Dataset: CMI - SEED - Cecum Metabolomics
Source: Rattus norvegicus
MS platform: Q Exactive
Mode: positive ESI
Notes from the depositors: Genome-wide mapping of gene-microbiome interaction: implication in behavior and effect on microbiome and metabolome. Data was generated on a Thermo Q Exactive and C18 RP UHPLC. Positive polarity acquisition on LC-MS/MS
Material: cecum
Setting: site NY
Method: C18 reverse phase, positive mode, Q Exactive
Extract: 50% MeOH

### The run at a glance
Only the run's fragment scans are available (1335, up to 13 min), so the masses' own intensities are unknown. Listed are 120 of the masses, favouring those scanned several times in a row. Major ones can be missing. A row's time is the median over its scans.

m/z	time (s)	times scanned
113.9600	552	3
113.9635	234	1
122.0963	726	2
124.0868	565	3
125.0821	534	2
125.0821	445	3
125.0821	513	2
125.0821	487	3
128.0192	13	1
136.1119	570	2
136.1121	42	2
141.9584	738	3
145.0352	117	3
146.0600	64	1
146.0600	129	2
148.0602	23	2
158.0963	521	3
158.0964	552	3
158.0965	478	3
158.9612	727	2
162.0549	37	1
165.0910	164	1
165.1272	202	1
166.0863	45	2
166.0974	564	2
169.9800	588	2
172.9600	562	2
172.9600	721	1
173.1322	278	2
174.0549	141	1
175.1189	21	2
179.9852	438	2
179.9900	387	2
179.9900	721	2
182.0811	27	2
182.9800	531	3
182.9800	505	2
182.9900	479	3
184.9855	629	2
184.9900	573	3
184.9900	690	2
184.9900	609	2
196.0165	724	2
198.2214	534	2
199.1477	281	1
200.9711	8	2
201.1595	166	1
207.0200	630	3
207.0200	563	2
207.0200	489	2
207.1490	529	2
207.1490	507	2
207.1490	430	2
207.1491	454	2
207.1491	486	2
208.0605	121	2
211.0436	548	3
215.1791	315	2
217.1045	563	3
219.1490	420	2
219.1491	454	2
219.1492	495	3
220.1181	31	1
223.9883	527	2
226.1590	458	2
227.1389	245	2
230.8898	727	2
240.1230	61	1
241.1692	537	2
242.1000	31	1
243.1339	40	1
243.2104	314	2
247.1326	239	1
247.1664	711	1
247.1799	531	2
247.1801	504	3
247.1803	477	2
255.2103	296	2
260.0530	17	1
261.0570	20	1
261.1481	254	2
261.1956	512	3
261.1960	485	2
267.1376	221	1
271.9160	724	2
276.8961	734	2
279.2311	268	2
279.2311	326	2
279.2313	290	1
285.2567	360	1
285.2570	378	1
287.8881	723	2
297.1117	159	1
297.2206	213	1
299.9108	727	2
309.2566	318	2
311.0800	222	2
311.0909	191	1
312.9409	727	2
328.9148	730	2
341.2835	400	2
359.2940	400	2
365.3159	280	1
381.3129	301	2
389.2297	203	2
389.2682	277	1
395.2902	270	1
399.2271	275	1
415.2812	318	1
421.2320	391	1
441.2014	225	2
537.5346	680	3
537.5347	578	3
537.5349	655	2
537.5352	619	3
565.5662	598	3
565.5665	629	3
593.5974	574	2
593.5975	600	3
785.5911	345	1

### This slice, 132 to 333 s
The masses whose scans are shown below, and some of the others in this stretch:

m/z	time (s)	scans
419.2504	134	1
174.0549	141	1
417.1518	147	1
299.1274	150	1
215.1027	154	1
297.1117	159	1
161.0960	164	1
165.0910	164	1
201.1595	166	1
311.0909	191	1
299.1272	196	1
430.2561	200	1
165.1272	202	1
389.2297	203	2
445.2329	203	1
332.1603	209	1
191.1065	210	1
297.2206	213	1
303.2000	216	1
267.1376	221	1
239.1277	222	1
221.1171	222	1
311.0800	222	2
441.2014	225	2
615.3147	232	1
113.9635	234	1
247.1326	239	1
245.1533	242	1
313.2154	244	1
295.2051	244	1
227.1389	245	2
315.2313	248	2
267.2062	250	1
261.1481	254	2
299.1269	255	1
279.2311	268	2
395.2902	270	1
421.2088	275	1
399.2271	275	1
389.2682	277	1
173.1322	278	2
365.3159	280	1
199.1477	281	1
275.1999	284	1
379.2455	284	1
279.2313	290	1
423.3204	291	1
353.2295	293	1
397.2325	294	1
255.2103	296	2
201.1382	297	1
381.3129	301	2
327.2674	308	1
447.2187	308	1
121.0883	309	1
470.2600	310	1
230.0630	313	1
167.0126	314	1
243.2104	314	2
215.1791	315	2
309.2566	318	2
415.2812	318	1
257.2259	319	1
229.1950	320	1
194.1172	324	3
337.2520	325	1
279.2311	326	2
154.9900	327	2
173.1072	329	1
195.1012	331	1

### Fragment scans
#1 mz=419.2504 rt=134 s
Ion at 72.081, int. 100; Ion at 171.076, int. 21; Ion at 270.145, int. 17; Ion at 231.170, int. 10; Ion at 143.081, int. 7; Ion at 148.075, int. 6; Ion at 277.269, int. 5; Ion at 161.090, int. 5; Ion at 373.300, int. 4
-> C18H35N4O7+; most likely C18H34N4O7 as [M+H]+. No structure assigned. Class: Carboxylic acids and derivatives. A better scan would help confirm this.
Chance of each structure for C18H34N4O7 [M+H]+:
- CC(C)CC(NC(=O)C(NC(=O)C(NC(=O)C(N)CO)C(C)O)C(C)C)C(=O)O, p=0.18
- something else, p=0.82
Peak formulas, by exact mass:
- m/z 270.145 C12H20N3O4+ (loss of C6H15NO3)
- m/z 231.170 C11H23N2O3+ (loss of C7H12N2O4)
- m/z 171.076 C7H11N2O3+
- m/z 148.075 C9H10NO+
- m/z 143.081 C6H11N2O2+
- m/z 72.081 C4H10N+

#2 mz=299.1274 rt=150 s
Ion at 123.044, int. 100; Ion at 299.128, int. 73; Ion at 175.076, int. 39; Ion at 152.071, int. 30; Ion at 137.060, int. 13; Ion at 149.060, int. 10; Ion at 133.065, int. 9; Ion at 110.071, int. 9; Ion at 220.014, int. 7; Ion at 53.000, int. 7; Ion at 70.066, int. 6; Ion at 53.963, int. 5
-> The ion is C18H19O4+.
Peak formulas, by exact mass:
- m/z 299.128 precursor
- m/z 175.076 C11H11O2+ (loss of C7H8O2)
- m/z 149.060 C9H9O2+ (loss of C9H10O2)
- m/z 137.060 C8H9O2+ (loss of C10H10O2)
- m/z 133.065 C9H9O+ (loss of C9H10O3)
- m/z 123.044 C7H7O2+ (loss of C11H12O2)

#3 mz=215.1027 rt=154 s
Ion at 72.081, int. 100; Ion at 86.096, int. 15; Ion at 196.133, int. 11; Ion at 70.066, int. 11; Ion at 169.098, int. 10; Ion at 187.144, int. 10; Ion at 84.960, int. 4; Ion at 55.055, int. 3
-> The ion is C9H15N2O4+. Class: Carboxylic acids and derivatives.
Peak formulas, by exact mass:
- m/z 169.098 C8H13N2O2+ (loss of CH2O2)
- m/z 86.096 C5H12N+ (loss of C4H3NO4)
- m/z 72.081 C4H10N+ (loss of C5H5NO4)
- m/z 70.066 C4H8N+ (loss of C5H7NO4)

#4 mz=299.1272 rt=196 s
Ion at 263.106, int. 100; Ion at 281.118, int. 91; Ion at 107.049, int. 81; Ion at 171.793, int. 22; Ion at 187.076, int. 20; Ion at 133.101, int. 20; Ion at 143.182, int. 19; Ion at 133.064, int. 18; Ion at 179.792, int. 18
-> Likely Enterolactone, O=C1OCC(Cc2cccc(O)c2)C1Cc1cccc(O)c1 (C18H18O4, [M+H]+). Class: Furanoid lignans.
Chance of each structure for C18H18O4 [M+H]+:
- Enterolactone, O=C1OCC(Cc2cccc(O)c2)C1Cc1cccc(O)c1, p=0.83
- something else, p=0.17
Peak formulas, by exact mass:
- m/z 281.118 C18H17O3+ (loss of H2O)
- m/z 263.106 C18H15O2+ (loss of 2 H2O)
- m/z 187.076 C12H11O2+ (loss of C6H8O2)
- m/z 133.101 C10H13+ (loss of C8H6O4)
- m/z 133.064 C9H9O+ (loss of C9H10O3)
- m/z 107.049 C7H7O+ (piece *Cc1cccc(O)c1)

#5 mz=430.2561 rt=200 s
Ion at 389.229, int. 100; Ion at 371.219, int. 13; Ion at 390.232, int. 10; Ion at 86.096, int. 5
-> The ion is C23H37NNaO5+. This ion alone may not settle the call.
Peak formulas, by exact mass:
- m/z 389.229 C21H34NaO5+ (loss of C2H3N)
- m/z 371.219 C21H32NaO4+ (loss of C2H5NO)
- m/z 86.096 C5H12N+

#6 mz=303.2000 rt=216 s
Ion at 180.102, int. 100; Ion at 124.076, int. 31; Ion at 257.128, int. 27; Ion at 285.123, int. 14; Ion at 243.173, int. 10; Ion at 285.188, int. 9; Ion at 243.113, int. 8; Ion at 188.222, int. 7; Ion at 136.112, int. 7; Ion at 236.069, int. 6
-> No formula scored well. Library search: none.

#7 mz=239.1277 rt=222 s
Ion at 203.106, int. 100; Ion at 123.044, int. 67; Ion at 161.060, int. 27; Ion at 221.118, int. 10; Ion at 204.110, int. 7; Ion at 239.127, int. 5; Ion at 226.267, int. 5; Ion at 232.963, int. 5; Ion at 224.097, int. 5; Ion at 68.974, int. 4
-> C13H19O4+; most likely C13H18O4 as [M+H]+. No structure assigned.
Chance of each structure for C13H18O4 [M+H]+:
- 7-(3,5-dihydroxyphenyl)heptanoic acid, O=C(O)CCCCCCc1cc(O)cc(O)c1 (in silico), p=0.19
- something else, p=0.81
Peak formulas, by exact mass:
- m/z 239.127 precursor
- m/z 203.106 C13H15O2+ (loss of 2 H2O)
- m/z 161.060 C10H9O2+
- m/z 123.044 C7H7O2+ (loss of C6H12O2)

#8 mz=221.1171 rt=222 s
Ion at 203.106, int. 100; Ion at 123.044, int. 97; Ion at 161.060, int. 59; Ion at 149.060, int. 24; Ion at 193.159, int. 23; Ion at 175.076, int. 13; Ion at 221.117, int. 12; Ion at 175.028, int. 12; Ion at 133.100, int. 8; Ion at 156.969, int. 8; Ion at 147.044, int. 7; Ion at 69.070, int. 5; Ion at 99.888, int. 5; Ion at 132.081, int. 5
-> Elutes with scan 7, and the two masses fit one molecule, C13H18O4, as [M+H]+ there and [M+H-H2O]+ here. That would make the ion C13H17O3+.
Peak formulas, by exact mass:
- m/z 221.117 precursor
- m/z 203.106 C13H15O2+ (loss of H2O)
- m/z 175.076 C11H11O2+ (loss of C2H6O)
- m/z 161.060 C10H9O2+ (loss of C3H8O)
- m/z 149.060 C9H9O2+ (loss of C4H8O)
- m/z 147.044 C9H7O2+ (loss of C4H10O)
- m/z 133.100 C10H13+ (loss of C3H4O3)
- m/z 123.044 C7H7O2+ (loss of C6H10O)
- m/z 69.070 C5H9+ (loss of C8H8O3)

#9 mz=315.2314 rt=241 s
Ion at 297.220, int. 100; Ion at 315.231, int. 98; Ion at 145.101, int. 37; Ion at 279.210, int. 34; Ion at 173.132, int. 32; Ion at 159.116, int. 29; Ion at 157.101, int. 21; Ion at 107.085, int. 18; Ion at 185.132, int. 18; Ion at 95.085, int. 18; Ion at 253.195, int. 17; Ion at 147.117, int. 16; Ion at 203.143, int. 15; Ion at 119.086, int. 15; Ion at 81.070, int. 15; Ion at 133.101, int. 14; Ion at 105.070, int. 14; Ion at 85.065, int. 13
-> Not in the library, but it fragments like pregnenolone (CC(=O)C1CCC2C3CC=C4CC(O)CCC4(C)C3CCC12C) offset by -2.0157 = -H2. So [M+H]+ of C21H30O2. Likely change: two fewer hydrogens (one more ring or double bond). The formula is firmer than the structure.
Peak formulas, by exact mass:
- m/z 315.231 precursor
- m/z 297.220 C21H29O+ (loss of H2O)
- m/z 279.210 C21H27+ (loss of 2 H2O)
- m/z 253.195 C19H25+ (loss of C2H6O2)
- m/z 185.132 C14H17+ (loss of C7H14O2)
- m/z 173.132 C13H17+ (loss of C8H14O2)
- m/z 159.116 C12H15+ (loss of C9H16O2)
- m/z 157.101 C12H13+ (loss of C9H18O2)
- m/z 147.117 C11H15+ (loss of C10H16O2)
- m/z 145.101 C11H13+ (loss of C10H18O2)
- m/z 133.101 C10H13+ (loss of C11H18O2)
- m/z 119.086 C9H11+ (loss of C12H20O2)
- m/z 107.085 C8H11+
- m/z 105.070 C8H9+
- m/z 95.085 C7H11+
- m/z 85.065 C5H9O+
- m/z 81.070 C6H9+

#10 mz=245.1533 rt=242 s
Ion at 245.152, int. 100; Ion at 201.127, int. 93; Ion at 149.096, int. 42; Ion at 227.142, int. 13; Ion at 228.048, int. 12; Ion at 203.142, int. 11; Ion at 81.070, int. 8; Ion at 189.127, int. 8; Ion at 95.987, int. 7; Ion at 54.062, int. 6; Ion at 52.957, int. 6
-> The ion is C16H21O2+. Class: Benzopyrans.
Peak formulas, by exact mass:
- m/z 245.152 precursor
- m/z 227.142 C16H19O+ (loss of H2O)
- m/z 203.142 C14H19O+ (loss of C2H2O)
- m/z 201.127 C14H17O+ (loss of C2H4O)
- m/z 189.127 C13H17O+ (loss of C3H4O)
- m/z 149.096 C10H13O+ (loss of C6H8O)
- m/z 81.070 C6H9+ (loss of C10H12O2)

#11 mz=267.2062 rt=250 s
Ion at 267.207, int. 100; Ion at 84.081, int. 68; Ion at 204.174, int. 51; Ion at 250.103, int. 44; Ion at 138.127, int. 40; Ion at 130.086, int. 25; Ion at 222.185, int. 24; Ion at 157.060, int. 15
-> C15H27N2O2+; most likely C15H26N2O2 as [M+H]+. No structure assigned. Class: Carboxylic acids and derivatives.
Chance of each structure for C15H26N2O2 [M+H]+:
- 2-amino-6-(2-pentylpyrrol-1-yl)hexanoic acid, CCCCCc1cccn1CCCCC(N)C(=O)O, p=0.56
- CCCC=CCC=CC=NCCCCC(N)C(=O)O (in silico), p=0.03
- something else, p=0.41
Peak formulas, by exact mass:
- m/z 267.207 precursor
- m/z 222.185 C14H24NO+ (loss of CH3NO)
- m/z 204.174 C14H22N+ (loss of CH5NO2)
- m/z 138.127 C9H16N+ (loss of C6H11NO2)
- m/z 130.086 C6H12NO2+ (loss of C9H15N)
- m/z 84.081 C5H10N+ (loss of C10H17NO2)

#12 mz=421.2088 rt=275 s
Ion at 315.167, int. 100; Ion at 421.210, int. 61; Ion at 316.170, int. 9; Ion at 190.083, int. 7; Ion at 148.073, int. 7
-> C23H30N2NaO4+; most likely C23H30N2O4 as [M+Na]+. No structure assigned.
Peak formulas, by exact mass:
- m/z 421.210 precursor
- m/z 315.167 C16H24N2NaO3+ (loss of C7H6O)
- m/z 190.083 C9H13NNaO2+
- m/z 148.073 C7H11NNaO+

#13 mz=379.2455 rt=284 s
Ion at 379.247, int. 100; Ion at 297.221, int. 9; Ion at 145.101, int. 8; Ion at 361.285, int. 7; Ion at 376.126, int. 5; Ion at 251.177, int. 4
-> Ion formula probably C20H36NaO5+.

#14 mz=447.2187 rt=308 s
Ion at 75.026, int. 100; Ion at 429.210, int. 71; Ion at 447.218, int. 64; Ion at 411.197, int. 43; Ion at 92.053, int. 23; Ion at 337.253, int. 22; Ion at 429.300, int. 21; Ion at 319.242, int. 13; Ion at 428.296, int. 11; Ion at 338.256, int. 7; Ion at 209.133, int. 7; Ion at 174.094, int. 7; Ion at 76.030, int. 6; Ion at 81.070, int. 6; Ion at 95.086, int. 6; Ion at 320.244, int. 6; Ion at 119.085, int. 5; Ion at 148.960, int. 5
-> Ion formula probably C28H31O5+. Possibly formed in the source.

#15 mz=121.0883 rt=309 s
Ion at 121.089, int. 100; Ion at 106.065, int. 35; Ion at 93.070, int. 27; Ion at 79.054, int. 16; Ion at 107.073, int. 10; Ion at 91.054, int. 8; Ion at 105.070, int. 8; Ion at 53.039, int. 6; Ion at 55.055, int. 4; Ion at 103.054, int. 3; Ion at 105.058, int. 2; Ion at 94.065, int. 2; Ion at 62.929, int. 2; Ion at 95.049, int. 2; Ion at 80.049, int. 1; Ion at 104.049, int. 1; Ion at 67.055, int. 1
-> By mass alone: 106.065 C7H8N+, 105.070 C8H9+, 94.065 C6H8N+, 93.070 C7H9+, 91.054 C7H7+, 79.054 C6H7+, 55.055 C4H7+, 53.039 C4H5+. Often a marker: 91.054 (benzyl or tropylium); isomers are possible. No formula scored well. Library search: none.

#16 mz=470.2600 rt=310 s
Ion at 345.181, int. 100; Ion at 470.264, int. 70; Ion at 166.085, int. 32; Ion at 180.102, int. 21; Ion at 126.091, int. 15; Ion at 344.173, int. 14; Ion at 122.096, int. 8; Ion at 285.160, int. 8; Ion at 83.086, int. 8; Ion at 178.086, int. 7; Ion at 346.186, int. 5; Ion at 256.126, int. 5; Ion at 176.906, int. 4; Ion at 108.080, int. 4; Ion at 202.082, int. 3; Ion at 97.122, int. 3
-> By mass alone: 126.091 C7H12NO+, 122.096 C8H12N+, 83.086 C6H11+. No formula scored well. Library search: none.

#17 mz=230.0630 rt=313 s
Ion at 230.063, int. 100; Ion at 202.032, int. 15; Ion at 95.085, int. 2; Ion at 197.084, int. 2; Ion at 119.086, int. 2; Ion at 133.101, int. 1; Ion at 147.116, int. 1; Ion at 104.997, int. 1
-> C13H12NOS+; most likely C13H11NOS as [M+H]+. No structure assigned.
Chance of each structure for C13H11NOS [M+H]+:
- CCN1C(=O)c2cccc3c(S)ccc1c23 (in silico), p=0.14
- something else, p=0.86
Peak formulas, by exact mass:
- m/z 230.063 precursor
- m/z 202.032 C11H8NOS+ (loss of C2H4)
- m/z 197.084 C13H11NO+•

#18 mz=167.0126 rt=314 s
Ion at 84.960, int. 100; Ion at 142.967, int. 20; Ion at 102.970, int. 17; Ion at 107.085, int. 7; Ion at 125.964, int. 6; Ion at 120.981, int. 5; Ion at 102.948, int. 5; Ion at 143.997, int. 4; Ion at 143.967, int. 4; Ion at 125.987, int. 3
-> Likely inorganic or metal-containing ion.

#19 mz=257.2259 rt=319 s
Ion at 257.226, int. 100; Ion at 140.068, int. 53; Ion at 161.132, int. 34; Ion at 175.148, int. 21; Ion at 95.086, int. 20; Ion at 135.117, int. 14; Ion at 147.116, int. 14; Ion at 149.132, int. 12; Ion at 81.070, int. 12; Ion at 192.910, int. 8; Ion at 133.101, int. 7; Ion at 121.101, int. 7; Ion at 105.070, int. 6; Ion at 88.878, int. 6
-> The ion is C19H29+.
Peak formulas, by exact mass:
- m/z 257.226 precursor
- m/z 175.148 C13H19+ (loss of C6H10)
- m/z 161.132 C12H17+ (loss of C7H12)
- m/z 149.132 C11H17+ (loss of C8H12)
- m/z 147.116 C11H15+ (loss of C8H14)
- m/z 135.117 C10H15+ (loss of C9H14)
- m/z 133.101 C10H13+ (loss of C9H16)
- m/z 121.101 C9H13+ (loss of C10H16)
- m/z 105.070 C8H9+ (loss of C11H20)
- m/z 95.086 C7H11+ (loss of C12H18)
- m/z 81.070 C6H9+ (loss of C13H20)

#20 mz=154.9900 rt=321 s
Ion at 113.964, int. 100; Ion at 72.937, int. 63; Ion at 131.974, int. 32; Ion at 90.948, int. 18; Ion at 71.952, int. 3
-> Likely inorganic or metal-containing ion.

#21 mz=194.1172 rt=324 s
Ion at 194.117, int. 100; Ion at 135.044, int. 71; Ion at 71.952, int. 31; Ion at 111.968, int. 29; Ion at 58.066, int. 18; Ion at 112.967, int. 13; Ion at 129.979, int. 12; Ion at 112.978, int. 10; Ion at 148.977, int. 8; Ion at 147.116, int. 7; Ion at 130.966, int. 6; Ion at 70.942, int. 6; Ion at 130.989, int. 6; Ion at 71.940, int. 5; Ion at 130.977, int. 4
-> C11H16NO2+; most likely C11H16NO2 as [M]+. No structure assigned.

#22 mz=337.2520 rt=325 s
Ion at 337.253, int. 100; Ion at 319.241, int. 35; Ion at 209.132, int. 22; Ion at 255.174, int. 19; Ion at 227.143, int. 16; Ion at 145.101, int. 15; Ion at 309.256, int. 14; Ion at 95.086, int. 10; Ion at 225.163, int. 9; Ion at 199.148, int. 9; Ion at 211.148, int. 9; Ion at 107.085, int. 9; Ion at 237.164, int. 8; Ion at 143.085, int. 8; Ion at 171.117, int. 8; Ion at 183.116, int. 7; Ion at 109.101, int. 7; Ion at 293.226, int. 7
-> Ion formula probably C24H33O+. A better scan would help confirm this.
Peak formulas, by exact mass:
- m/z 337.253 precursor
- m/z 319.241 C24H31+ (loss of H2O)
- m/z 309.256 C23H33+ (loss of CO)
- m/z 293.226 C22H29+ (loss of C2H4O)
- m/z 255.174 C18H23O+ (loss of C6H10)
- m/z 237.164 C18H21+ (loss of C6H12O)
- m/z 227.143 C16H19O+ (loss of C8H14)
- m/z 225.163 C17H21+ (loss of C7H12O)
- m/z 211.148 C16H19+ (loss of C8H14O)
- m/z 209.132 C16H17+ (loss of C8H16O)
- m/z 199.148 C15H19+ (loss of C9H14O)
- m/z 183.116 C14H15+ (loss of C10H18O)
- m/z 171.117 C13H15+ (loss of C11H18O)
- m/z 145.101 C11H13+ (loss of C13H20O)
- m/z 143.085 C11H11+ (loss of C13H22O)
- m/z 109.101 C8H13+
- m/z 107.085 C8H11+
- m/z 95.086 C7H11+

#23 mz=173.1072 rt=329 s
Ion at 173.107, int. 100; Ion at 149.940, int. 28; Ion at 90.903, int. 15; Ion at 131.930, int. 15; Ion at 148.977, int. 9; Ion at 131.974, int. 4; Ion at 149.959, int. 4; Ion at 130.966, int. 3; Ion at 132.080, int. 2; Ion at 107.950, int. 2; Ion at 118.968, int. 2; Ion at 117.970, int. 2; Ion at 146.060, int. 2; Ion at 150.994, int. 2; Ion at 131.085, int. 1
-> Likely inorganic or metal-containing ion.

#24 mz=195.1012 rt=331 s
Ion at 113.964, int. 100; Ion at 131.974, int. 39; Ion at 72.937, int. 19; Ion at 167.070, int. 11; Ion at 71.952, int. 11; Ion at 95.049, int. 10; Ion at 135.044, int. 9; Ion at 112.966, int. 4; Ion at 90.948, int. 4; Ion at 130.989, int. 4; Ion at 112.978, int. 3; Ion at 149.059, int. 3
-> C11H15O3+; most likely C11H14O3 as [M+H]+. No structure assigned. Much of the strong signal is not assigned to this ion.

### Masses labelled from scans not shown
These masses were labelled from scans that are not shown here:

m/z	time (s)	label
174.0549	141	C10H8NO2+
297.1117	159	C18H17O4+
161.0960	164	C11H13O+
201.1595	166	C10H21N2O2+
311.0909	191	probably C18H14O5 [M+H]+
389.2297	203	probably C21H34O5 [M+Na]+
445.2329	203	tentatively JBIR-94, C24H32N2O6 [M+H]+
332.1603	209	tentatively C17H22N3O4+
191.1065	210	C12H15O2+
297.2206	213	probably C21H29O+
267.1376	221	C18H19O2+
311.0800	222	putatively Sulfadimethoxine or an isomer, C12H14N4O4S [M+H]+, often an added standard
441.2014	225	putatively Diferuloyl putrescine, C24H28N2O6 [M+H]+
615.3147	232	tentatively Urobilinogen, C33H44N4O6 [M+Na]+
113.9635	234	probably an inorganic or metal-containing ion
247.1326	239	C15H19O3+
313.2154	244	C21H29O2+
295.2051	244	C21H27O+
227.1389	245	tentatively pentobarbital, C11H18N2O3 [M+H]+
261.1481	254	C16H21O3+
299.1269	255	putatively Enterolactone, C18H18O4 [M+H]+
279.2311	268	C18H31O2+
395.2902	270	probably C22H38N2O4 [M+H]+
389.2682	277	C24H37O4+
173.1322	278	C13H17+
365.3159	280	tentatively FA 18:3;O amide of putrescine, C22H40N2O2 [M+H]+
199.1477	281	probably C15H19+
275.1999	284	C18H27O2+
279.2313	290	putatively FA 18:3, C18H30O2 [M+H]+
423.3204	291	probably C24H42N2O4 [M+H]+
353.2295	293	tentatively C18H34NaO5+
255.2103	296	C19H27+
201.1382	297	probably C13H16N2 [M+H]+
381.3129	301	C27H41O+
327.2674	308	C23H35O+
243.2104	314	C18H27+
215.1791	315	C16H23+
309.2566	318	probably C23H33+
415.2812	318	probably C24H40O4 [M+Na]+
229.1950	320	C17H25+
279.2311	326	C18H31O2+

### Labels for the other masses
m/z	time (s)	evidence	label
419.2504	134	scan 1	probably C18H34N4O7 [M+H]+
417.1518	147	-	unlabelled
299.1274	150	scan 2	C18H19O4+
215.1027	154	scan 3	C9H15N2O4+
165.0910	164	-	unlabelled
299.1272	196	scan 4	likely Enterolactone, C18H18O4 [M+H]+
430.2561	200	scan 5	probably C23H37NNaO5+
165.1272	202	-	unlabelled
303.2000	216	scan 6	unlabelled
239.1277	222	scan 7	probably C13H18O4 [M+H]+
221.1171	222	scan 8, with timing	probably [M+H-H2O]+ of the molecule that gives 239.1277 (C13H18O4)
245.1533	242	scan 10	C16H21O2+
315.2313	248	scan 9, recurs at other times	probably C21H30O2 [M+H]+ (perhaps background, or a peak's tail)
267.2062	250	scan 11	probably C15H26N2O2 [M+H]+
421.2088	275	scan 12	probably C23H30N2O4 [M+Na]+
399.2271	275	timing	probably [M+H]+ of the molecule that gives 421.2088 (C23H30N2O4)
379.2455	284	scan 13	tentatively C20H36NaO5+
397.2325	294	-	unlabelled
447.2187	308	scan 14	tentatively C28H31O5+
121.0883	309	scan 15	unlabelled
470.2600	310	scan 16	unlabelled
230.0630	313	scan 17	probably C13H11NOS [M+H]+
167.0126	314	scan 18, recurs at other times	probably an inorganic or metal-containing ion (perhaps background, or a peak's tail)
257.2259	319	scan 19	C19H29+
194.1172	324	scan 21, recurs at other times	probably C11H16NO2 [M]+ (perhaps background, or a peak's tail)
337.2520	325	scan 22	tentatively C24H33O+
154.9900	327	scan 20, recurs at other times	probably an inorganic or metal-containing ion (perhaps background, or a peak's tail)
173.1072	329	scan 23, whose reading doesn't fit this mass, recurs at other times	unlabelled (perhaps background, or a peak's tail)
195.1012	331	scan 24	probably C11H14O3 [M+H]+ (the spectrum may be mixed)

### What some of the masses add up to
- At 222 s, 2 masses probably come from one molecule, C13H18O4: 239.1277 [M+H]+ and 221.1171 [M+H-H2O]+.
- At 275 s, 2 masses probably come from one molecule, C23H30N2O4: 421.2088 [M+Na]+ and 399.2271 [M+H]+.